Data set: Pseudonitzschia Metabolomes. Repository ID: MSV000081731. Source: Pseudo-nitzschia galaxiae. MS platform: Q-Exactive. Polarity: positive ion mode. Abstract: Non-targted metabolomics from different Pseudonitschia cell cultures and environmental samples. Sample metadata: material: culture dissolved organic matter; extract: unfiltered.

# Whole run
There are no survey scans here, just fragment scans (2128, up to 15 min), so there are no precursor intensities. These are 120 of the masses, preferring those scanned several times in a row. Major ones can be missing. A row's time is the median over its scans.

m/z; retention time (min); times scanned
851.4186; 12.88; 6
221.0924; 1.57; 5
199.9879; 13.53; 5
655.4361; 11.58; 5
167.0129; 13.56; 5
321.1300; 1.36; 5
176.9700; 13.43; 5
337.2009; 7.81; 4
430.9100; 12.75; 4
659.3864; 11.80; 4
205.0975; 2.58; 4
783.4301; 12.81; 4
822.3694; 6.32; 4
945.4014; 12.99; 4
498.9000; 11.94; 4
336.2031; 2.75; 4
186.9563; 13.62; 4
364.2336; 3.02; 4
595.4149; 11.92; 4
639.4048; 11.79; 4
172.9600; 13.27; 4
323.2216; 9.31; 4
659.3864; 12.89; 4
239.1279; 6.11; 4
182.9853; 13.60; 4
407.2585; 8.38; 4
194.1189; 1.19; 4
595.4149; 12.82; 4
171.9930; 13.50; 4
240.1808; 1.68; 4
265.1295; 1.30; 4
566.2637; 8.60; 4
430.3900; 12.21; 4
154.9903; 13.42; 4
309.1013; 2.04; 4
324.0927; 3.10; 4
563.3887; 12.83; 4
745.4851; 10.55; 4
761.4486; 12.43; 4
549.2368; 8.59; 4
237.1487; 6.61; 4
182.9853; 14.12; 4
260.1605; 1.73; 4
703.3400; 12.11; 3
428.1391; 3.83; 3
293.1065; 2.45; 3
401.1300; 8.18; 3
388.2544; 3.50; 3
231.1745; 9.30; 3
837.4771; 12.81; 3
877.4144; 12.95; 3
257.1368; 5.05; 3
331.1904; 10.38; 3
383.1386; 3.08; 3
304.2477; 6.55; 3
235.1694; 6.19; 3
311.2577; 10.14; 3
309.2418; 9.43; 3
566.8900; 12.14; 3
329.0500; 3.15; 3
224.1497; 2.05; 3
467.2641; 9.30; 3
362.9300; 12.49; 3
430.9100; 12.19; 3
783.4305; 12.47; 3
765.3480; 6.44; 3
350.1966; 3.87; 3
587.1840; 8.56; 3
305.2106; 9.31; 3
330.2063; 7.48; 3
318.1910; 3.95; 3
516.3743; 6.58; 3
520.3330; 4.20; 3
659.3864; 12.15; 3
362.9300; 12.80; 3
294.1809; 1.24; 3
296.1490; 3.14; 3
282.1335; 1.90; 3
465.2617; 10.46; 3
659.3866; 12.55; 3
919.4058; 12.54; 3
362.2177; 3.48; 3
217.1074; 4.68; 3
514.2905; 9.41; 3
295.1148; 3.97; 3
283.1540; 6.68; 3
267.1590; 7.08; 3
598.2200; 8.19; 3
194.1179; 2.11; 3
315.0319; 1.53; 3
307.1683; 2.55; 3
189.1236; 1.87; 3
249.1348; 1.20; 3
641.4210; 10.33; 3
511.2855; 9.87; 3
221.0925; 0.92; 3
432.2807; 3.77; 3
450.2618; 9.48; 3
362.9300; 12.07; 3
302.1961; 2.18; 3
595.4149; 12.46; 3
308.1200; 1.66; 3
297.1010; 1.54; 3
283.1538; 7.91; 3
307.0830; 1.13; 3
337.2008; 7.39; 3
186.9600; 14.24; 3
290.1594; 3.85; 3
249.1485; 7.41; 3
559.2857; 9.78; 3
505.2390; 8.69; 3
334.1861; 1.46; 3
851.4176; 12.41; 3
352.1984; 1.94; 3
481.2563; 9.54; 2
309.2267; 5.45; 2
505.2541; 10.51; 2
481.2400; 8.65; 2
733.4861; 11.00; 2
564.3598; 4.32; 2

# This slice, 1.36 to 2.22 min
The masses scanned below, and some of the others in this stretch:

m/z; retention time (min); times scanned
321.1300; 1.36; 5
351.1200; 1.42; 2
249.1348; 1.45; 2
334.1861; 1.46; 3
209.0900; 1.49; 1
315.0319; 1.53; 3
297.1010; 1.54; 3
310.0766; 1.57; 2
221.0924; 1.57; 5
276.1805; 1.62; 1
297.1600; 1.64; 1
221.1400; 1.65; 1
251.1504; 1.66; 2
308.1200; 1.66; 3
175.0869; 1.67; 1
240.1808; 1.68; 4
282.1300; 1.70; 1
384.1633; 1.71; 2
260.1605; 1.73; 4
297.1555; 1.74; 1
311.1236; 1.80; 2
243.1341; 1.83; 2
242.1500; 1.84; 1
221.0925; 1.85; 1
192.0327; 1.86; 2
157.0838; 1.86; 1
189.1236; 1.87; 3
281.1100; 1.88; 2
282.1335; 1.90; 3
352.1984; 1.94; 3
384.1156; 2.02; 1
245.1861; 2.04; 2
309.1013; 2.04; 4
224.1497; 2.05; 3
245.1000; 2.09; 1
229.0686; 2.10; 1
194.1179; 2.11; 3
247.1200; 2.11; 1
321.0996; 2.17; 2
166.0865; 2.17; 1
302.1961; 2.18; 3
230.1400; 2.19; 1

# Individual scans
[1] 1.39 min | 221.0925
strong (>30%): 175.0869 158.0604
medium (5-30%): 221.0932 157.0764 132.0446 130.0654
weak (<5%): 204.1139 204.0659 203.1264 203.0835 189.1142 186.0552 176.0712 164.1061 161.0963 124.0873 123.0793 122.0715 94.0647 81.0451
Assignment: Tentatively Oxindolylalanine, NC(CC1C(=O)Nc2ccccc21)C(=O)O (C11H12N2O3, [M+H]+). Confidence 0.64. Class: Indoles and derivatives.
Fragment ions: 130.0654 C9H8N+ loss of C2H5NO3; 132.0446 C8H6NO+ loss of C3H7NO2; 157.0764 C10H9N2+ loss of CH2O2 + H2O; 158.0604 C10H8NO+ loss of CH5NO2; 175.0869 C10H11N2O+ loss of CH2O2; 204.0659 C11H10NO3+ loss of NH3; 221.0932 C11H13N2O3+ (precursor)
Possible structures for C11H12N2O3 [M+H]+ (probability): 64% Oxindolylalanine, NC(CC1C(=O)Nc2ccccc21)C(=O)O; 4% O=C(O)C1CC2c3ccccc3NOC2N1; 4% 2-(3-amino-2-oxo-3,4-dihydro-1H-quinolin-4-yl)acetic acid, NC1C(=O)Nc2ccccc2C1CC(=O)O; 3% O=C(O)C1CC2(O)c3ccccc3NC2N1; 25% not listed

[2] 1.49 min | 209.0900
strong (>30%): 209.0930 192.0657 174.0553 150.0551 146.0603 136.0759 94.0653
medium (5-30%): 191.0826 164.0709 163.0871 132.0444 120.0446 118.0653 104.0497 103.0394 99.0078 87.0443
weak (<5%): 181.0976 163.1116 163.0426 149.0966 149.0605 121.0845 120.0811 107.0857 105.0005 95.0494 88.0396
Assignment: Tentative composition C8H14N2NaO3+. The call may need more than this one scan. Confidence 0.72.
Fragment ions: 87.0443 C4H7O2+; 94.0653 C6H8N+; 99.0078 C4H3O3+; 103.0394 C4H7O3+; 104.0497 C7H6N+; 118.0653 C8H8N+; 120.0446 C7H6NO+; 120.0811 C8H10N+; 132.0444 C8H6NO+; 136.0759 C8H10NO+; 150.0551 C8H8NO2+
Possible structures for C8H14N2O3 [M+Na]+ (probability): 28% 1-(3-amino-3-oxopropyl)pyrrolidine-2-carboxylic acid, NC(=O)CCN1CCCC1C(=O)O; 3% 4-[(4-amino-4-oxobutan-2-yl)amino]but-2-enoic acid, CC(CC(N)=O)NCC=CC(=O)O; 69% not listed

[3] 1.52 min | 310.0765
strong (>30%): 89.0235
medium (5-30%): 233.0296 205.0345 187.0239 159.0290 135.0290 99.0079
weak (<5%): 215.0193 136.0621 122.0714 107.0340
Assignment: Tentative composition C10H16NO10+. Confidence 0.61.
Fragment ions: 89.0235 C3H5O3+; 99.0079 C4H3O3+; 135.0290 C4H7O5+; 159.0290 C6H7O5+; 187.0239 C7H7O6+; 205.0345 C7H9O7+; 233.0296 C8H9O8+ loss of C2H7NO2
Possible structures for C10H12O10 [M+NH4]+ (probability): 6% CC(=O)OC(CC(=O)OC(CC(=O)O)C(=O)O)C(=O)O (in silico); 5% CC(=O)OC(CC(=O)O)C(=O)OC(CC(=O)O)C(=O)O (in silico); 4% CC(=O)OC(CC(=O)O)C(=O)OC(=O)C(O)CC(=O)O; 85% not listed

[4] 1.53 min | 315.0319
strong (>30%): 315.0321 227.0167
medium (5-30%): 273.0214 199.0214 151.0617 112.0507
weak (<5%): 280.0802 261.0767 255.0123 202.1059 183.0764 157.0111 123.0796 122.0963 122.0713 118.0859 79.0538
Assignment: Mass differences fit C2H2O to 273.0214. By mass alone: 112.0507 C4H6N3O+. Tentative formulas, best first: C11H12ClN4O3S+, score 0.10. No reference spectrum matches.

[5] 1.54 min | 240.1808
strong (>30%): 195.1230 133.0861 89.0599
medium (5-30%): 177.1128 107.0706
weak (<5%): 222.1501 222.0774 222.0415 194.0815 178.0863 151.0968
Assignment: [M+NH4]+ of C10H22O5, probably 3,6,9,12-Tetraoxatetradecan-1-ol, CCOCCOCCOCCOCCO. Confidence 0.73. Class: Organooxygen compounds.
Fragment ions: 89.0599 C4H9O2+; 107.0706 C4H11O3+ (*OCCOCCO); 151.0968 C6H15O4+ (*OCCOCCOCCO); 177.1128 C8H17O4+; 195.1230 C8H19O5+ loss of C2H7N
Possible structures for C10H22O5 [M+NH4]+ (probability): 73% 3,6,9,12-Tetraoxatetradecan-1-ol, CCOCCOCCOCCOCCO; 27% not listed

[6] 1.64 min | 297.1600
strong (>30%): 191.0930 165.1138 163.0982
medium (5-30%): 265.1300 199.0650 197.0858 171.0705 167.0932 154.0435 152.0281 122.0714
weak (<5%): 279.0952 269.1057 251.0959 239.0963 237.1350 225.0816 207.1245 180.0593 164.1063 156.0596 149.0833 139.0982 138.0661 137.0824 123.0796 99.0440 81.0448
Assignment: By mass alone: 165.1138 C8H13N4+, 163.0982 C8H11N4+, 122.0714 C6H8N3+. No confident formula. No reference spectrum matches.

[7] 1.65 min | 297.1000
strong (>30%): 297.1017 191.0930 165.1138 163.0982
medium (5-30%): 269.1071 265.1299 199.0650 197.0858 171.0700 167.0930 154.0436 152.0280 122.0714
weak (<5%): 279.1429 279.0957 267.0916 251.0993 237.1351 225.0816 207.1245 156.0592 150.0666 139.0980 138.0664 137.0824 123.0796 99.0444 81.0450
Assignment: Ion C12H17N4O3S+, likely [M+H]+ of C12H16N4O3S; structure open. Confidence 0.74.
Fragment ions: 81.0450 C4H5N2+; 99.0444 C5H7O2+; 122.0714 C6H8N3+; 139.0980 C6H11N4+; 152.0280 C6H6N3S+; 154.0436 C6H8N3S+; 163.0982 C8H11N4+; 165.1138 C8H13N4+; 167.0930 C7H11N4O+; 171.0700 C6H11N4S+; 191.0930 C9H11N4O+; 197.0858 C8H13N4S+; 199.0650 C7H11N4OS+ loss of C5H6O2; 207.1245 C10H15N4O+ loss of C2H2O2S; 237.1351 C11H17N4O2+ loss of COS; 265.1299 C12H17N4O3+ loss of S; 269.1071 C11H17N4O2S+ loss of CO; 297.1017 C12H17N4O3S+ (precursor)

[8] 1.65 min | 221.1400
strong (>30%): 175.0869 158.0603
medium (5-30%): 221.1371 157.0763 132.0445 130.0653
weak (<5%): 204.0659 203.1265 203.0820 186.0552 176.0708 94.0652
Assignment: Tentative formulas, best first: C11H17N4O+, score 0.83. Under C11H17N4O+: fragment formulas: 175.0869 C10H11N2O+, 157.0763 C10H9N2+, 132.0445 C8H6NO+, 130.0653 C9H8N+. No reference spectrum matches.

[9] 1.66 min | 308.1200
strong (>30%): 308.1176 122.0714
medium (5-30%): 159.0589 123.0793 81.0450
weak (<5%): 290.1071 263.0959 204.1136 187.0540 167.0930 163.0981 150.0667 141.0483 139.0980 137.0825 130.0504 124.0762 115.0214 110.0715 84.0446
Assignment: By mass alone: 122.0714 C6H8N3+, 81.0450 C4H5N2+. No confident formula. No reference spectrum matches.

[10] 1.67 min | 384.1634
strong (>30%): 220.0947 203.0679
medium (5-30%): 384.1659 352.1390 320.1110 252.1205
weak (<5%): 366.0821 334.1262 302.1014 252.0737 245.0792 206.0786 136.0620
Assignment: Tentative composition C16H27NNaO8+. This ion alone may not settle the call. Confidence 0.62.
Fragment ions: 203.0679 C10H12NaO3+; 220.0947 C10H15NNaO3+; 252.1205 C11H19NNaO4+; 384.1659 C16H27NNaO8+ (precursor)

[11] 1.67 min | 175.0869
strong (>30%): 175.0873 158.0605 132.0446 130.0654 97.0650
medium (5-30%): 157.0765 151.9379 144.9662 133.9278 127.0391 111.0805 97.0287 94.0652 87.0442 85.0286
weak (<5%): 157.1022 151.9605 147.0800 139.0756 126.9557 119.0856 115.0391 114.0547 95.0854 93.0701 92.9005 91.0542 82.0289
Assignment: Composition C10H11N2O+; not identified further. May be an in-source fragment. Confidence 0.99.
Fragment ions: 94.0652 C6H8N+ loss of C4H3NO; 97.0650 C6H9O+ loss of C4H2N2; 130.0654 C9H8N+ loss of CH3NO; 132.0446 C8H6NO+ loss of C2H5N; 157.0765 C10H9N2+ loss of H2O; 158.0605 C10H8NO+ loss of NH3; 175.0873 C10H11N2O+ (precursor)

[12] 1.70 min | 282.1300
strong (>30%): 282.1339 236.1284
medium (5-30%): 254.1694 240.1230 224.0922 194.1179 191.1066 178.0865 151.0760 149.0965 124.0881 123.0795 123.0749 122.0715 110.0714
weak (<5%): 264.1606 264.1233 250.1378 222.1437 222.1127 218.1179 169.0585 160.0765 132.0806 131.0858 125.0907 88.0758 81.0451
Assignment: By mass alone: 132.0806 C9H10N+, 131.0858 C10H11+, 88.0758 C4H10NO+, 81.0451 C4H5N2+. No confident formula. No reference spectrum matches.

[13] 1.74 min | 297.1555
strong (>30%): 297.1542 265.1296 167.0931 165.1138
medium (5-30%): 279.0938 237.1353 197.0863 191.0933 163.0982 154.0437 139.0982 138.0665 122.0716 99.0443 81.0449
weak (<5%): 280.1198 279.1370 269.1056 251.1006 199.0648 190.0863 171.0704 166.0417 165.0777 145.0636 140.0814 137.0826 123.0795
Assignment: Mass differences fit CH4O to 265.1296, C2H4O2 to 237.1353, C5H8O4 to 165.1138. By mass alone: 167.0931 C7H11N4O+, 165.1138 C8H13N4+, 163.0982 C8H11N4+, 139.0982 C6H11N4+, 138.0665 C6H8N3O+, 122.0716 C6H8N3+, 81.0449 C4H5N2+. Tentative formulas, best first: C13H21N4O4+, score 0.28. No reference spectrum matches.

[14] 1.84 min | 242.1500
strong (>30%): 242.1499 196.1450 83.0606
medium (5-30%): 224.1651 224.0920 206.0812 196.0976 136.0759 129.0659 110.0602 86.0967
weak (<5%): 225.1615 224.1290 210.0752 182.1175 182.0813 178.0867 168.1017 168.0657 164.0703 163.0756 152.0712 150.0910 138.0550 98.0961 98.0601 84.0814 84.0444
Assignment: Ion C11H20N3O3+, likely [M+H]+ of C11H19N3O3; structure open. Confidence 0.94. Class: Carboxylic acids and derivatives.
Fragment ions: 83.0606 C4H7N2+; 86.0967 C5H12N+; 110.0602 C6H8NO+; 129.0659 C5H9N2O2+; 136.0759 C8H10NO+; 138.0550 C7H8NO2+; 196.0976 C10H14NO3+ loss of CH6N2; 196.1450 C10H18N3O+ loss of CH2O2; 242.1499 C11H20N3O3+ (precursor)

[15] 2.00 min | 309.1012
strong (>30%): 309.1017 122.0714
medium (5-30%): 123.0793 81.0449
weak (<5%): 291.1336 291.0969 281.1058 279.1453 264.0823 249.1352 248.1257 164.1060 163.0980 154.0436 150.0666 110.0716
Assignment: Tentatively cycotiamine, CC(=C1CCOC(=O)S1)N(C=O)Cc1cnc(C)nc1N (C13H16N4O3S, [M+H]+). Confidence 0.53.
Fragment ions: 81.0449 C4H5N2+; 122.0714 C6H8N3+; 123.0793 C6H9N3+•; 163.0980 C8H11N4+; 249.1352 C12H17N4O2+ loss of COS; 309.1017 C13H17N4O3S+ (precursor)
Possible structures for C13H16N4O3S [M+H]+ (probability): 53% cycotiamine, CC(=C1CCOC(=O)S1)N(C=O)Cc1cnc(C)nc1N; 47% not listed

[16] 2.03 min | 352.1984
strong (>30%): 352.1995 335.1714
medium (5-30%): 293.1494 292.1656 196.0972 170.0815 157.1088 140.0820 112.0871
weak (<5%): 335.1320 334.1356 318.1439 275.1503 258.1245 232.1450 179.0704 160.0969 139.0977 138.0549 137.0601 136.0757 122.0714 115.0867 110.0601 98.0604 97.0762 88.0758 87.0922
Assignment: Ion C16H26N5O4+, likely [M+H]+ of C16H25N5O4; structure open. Confidence 0.99. Class: Carboxylic acids and derivatives.
Fragment ions: 88.0758 C4H10NO+; 97.0762 C5H9N2+; 98.0604 C5H8NO+; 110.0601 C6H8NO+; 112.0871 C5H10N3+; 115.0867 C5H11N2O+; 122.0714 C6H8N3+; 136.0757 C8H10NO+; 137.0601 C8H9O2+; 140.0820 C6H10N3O+; 157.1088 C6H13N4O+; 170.0815 C8H12NO3+; 179.0704 C10H11O3+; 196.0972 C10H14NO3+; 258.1245 C14H16N3O2+; 275.1503 C14H19N4O2+ loss of C2H7NO2; 292.1656 C15H22N3O3+ loss of CH4N2O; 293.1494 C15H21N2O4+ loss of CH5N3; 335.1714 C16H23N4O4+ loss of NH3; 352.1995 C16H26N5O4+ (precursor)

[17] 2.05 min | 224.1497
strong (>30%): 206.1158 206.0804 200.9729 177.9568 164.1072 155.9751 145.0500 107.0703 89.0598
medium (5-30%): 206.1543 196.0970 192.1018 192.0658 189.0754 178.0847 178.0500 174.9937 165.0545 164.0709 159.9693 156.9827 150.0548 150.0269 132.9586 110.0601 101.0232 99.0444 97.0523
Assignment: By mass alone: 107.0703 C4H11O3+, 89.0598 C4H9O2+. Possible markers: 89.0598 (polyethylene glycol unit). No confident formula. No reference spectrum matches.

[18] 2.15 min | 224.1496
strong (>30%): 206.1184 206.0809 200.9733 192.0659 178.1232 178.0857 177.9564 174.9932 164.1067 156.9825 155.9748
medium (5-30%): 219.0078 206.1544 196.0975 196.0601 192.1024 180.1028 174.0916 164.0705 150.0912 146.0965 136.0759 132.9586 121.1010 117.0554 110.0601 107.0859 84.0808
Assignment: No confident formula. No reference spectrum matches.

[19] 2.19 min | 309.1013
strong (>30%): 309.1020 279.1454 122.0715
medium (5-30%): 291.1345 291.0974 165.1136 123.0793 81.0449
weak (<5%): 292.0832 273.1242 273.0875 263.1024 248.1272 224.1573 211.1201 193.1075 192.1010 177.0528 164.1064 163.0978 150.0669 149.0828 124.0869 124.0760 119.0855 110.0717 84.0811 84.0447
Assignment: Tentatively cycotiamine, CC(=C1CCOC(=O)S1)N(C=O)Cc1cnc(C)nc1N (C13H16N4O3S, [M+H]+). Confidence 0.51.
Fragment ions: 81.0449 C4H5N2+; 122.0715 C6H8N3+; 123.0793 C6H9N3+•; 165.1136 C8H13N4+; 309.1020 C13H17N4O3S+ (precursor)
Possible structures for C13H16N4O3S [M+H]+ (probability): 51% cycotiamine, CC(=C1CCOC(=O)S1)N(C=O)Cc1cnc(C)nc1N; 49% not listed

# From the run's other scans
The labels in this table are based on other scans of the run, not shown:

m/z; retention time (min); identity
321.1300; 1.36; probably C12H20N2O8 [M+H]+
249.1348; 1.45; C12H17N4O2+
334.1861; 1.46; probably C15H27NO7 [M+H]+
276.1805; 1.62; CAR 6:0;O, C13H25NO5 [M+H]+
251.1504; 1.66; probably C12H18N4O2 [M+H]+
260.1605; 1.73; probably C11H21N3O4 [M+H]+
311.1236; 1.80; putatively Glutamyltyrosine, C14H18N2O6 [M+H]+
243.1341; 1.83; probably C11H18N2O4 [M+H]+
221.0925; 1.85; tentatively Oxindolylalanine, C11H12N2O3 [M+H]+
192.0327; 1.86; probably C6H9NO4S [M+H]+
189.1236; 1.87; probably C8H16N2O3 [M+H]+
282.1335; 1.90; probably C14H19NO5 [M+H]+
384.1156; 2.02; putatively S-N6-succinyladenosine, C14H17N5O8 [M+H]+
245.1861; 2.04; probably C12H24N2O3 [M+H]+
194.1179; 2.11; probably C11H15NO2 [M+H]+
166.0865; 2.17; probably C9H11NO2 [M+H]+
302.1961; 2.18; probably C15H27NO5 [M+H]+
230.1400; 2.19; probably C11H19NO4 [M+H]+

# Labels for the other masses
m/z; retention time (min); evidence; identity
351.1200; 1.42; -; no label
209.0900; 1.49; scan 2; tentatively C8H14N2NaO3+
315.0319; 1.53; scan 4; no label
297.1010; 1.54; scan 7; probably C12H16N4O3S [M+H]+
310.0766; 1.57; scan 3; tentatively C10H16NO10+
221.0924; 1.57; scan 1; tentatively Oxindolylalanine, C11H12N2O3 [M+H]+
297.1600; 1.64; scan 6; no label
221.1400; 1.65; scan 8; no label
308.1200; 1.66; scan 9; no label
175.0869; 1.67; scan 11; C10H11N2O+
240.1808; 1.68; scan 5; likely 3,6,9,12-Tetraoxatetradecan-1-ol, C10H22O5 [M+NH4]+, usually a lab contaminant
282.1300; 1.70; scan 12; no label
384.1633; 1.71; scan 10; tentatively C16H27NNaO8+
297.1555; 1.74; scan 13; no label
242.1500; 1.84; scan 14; probably C11H19N3O3 [M+H]+
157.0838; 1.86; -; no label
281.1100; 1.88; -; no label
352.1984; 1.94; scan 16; probably C16H25N5O4 [M+H]+
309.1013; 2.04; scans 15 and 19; tentatively cycotiamine, C13H16N4O3S [M+H]+
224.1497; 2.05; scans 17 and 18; no label
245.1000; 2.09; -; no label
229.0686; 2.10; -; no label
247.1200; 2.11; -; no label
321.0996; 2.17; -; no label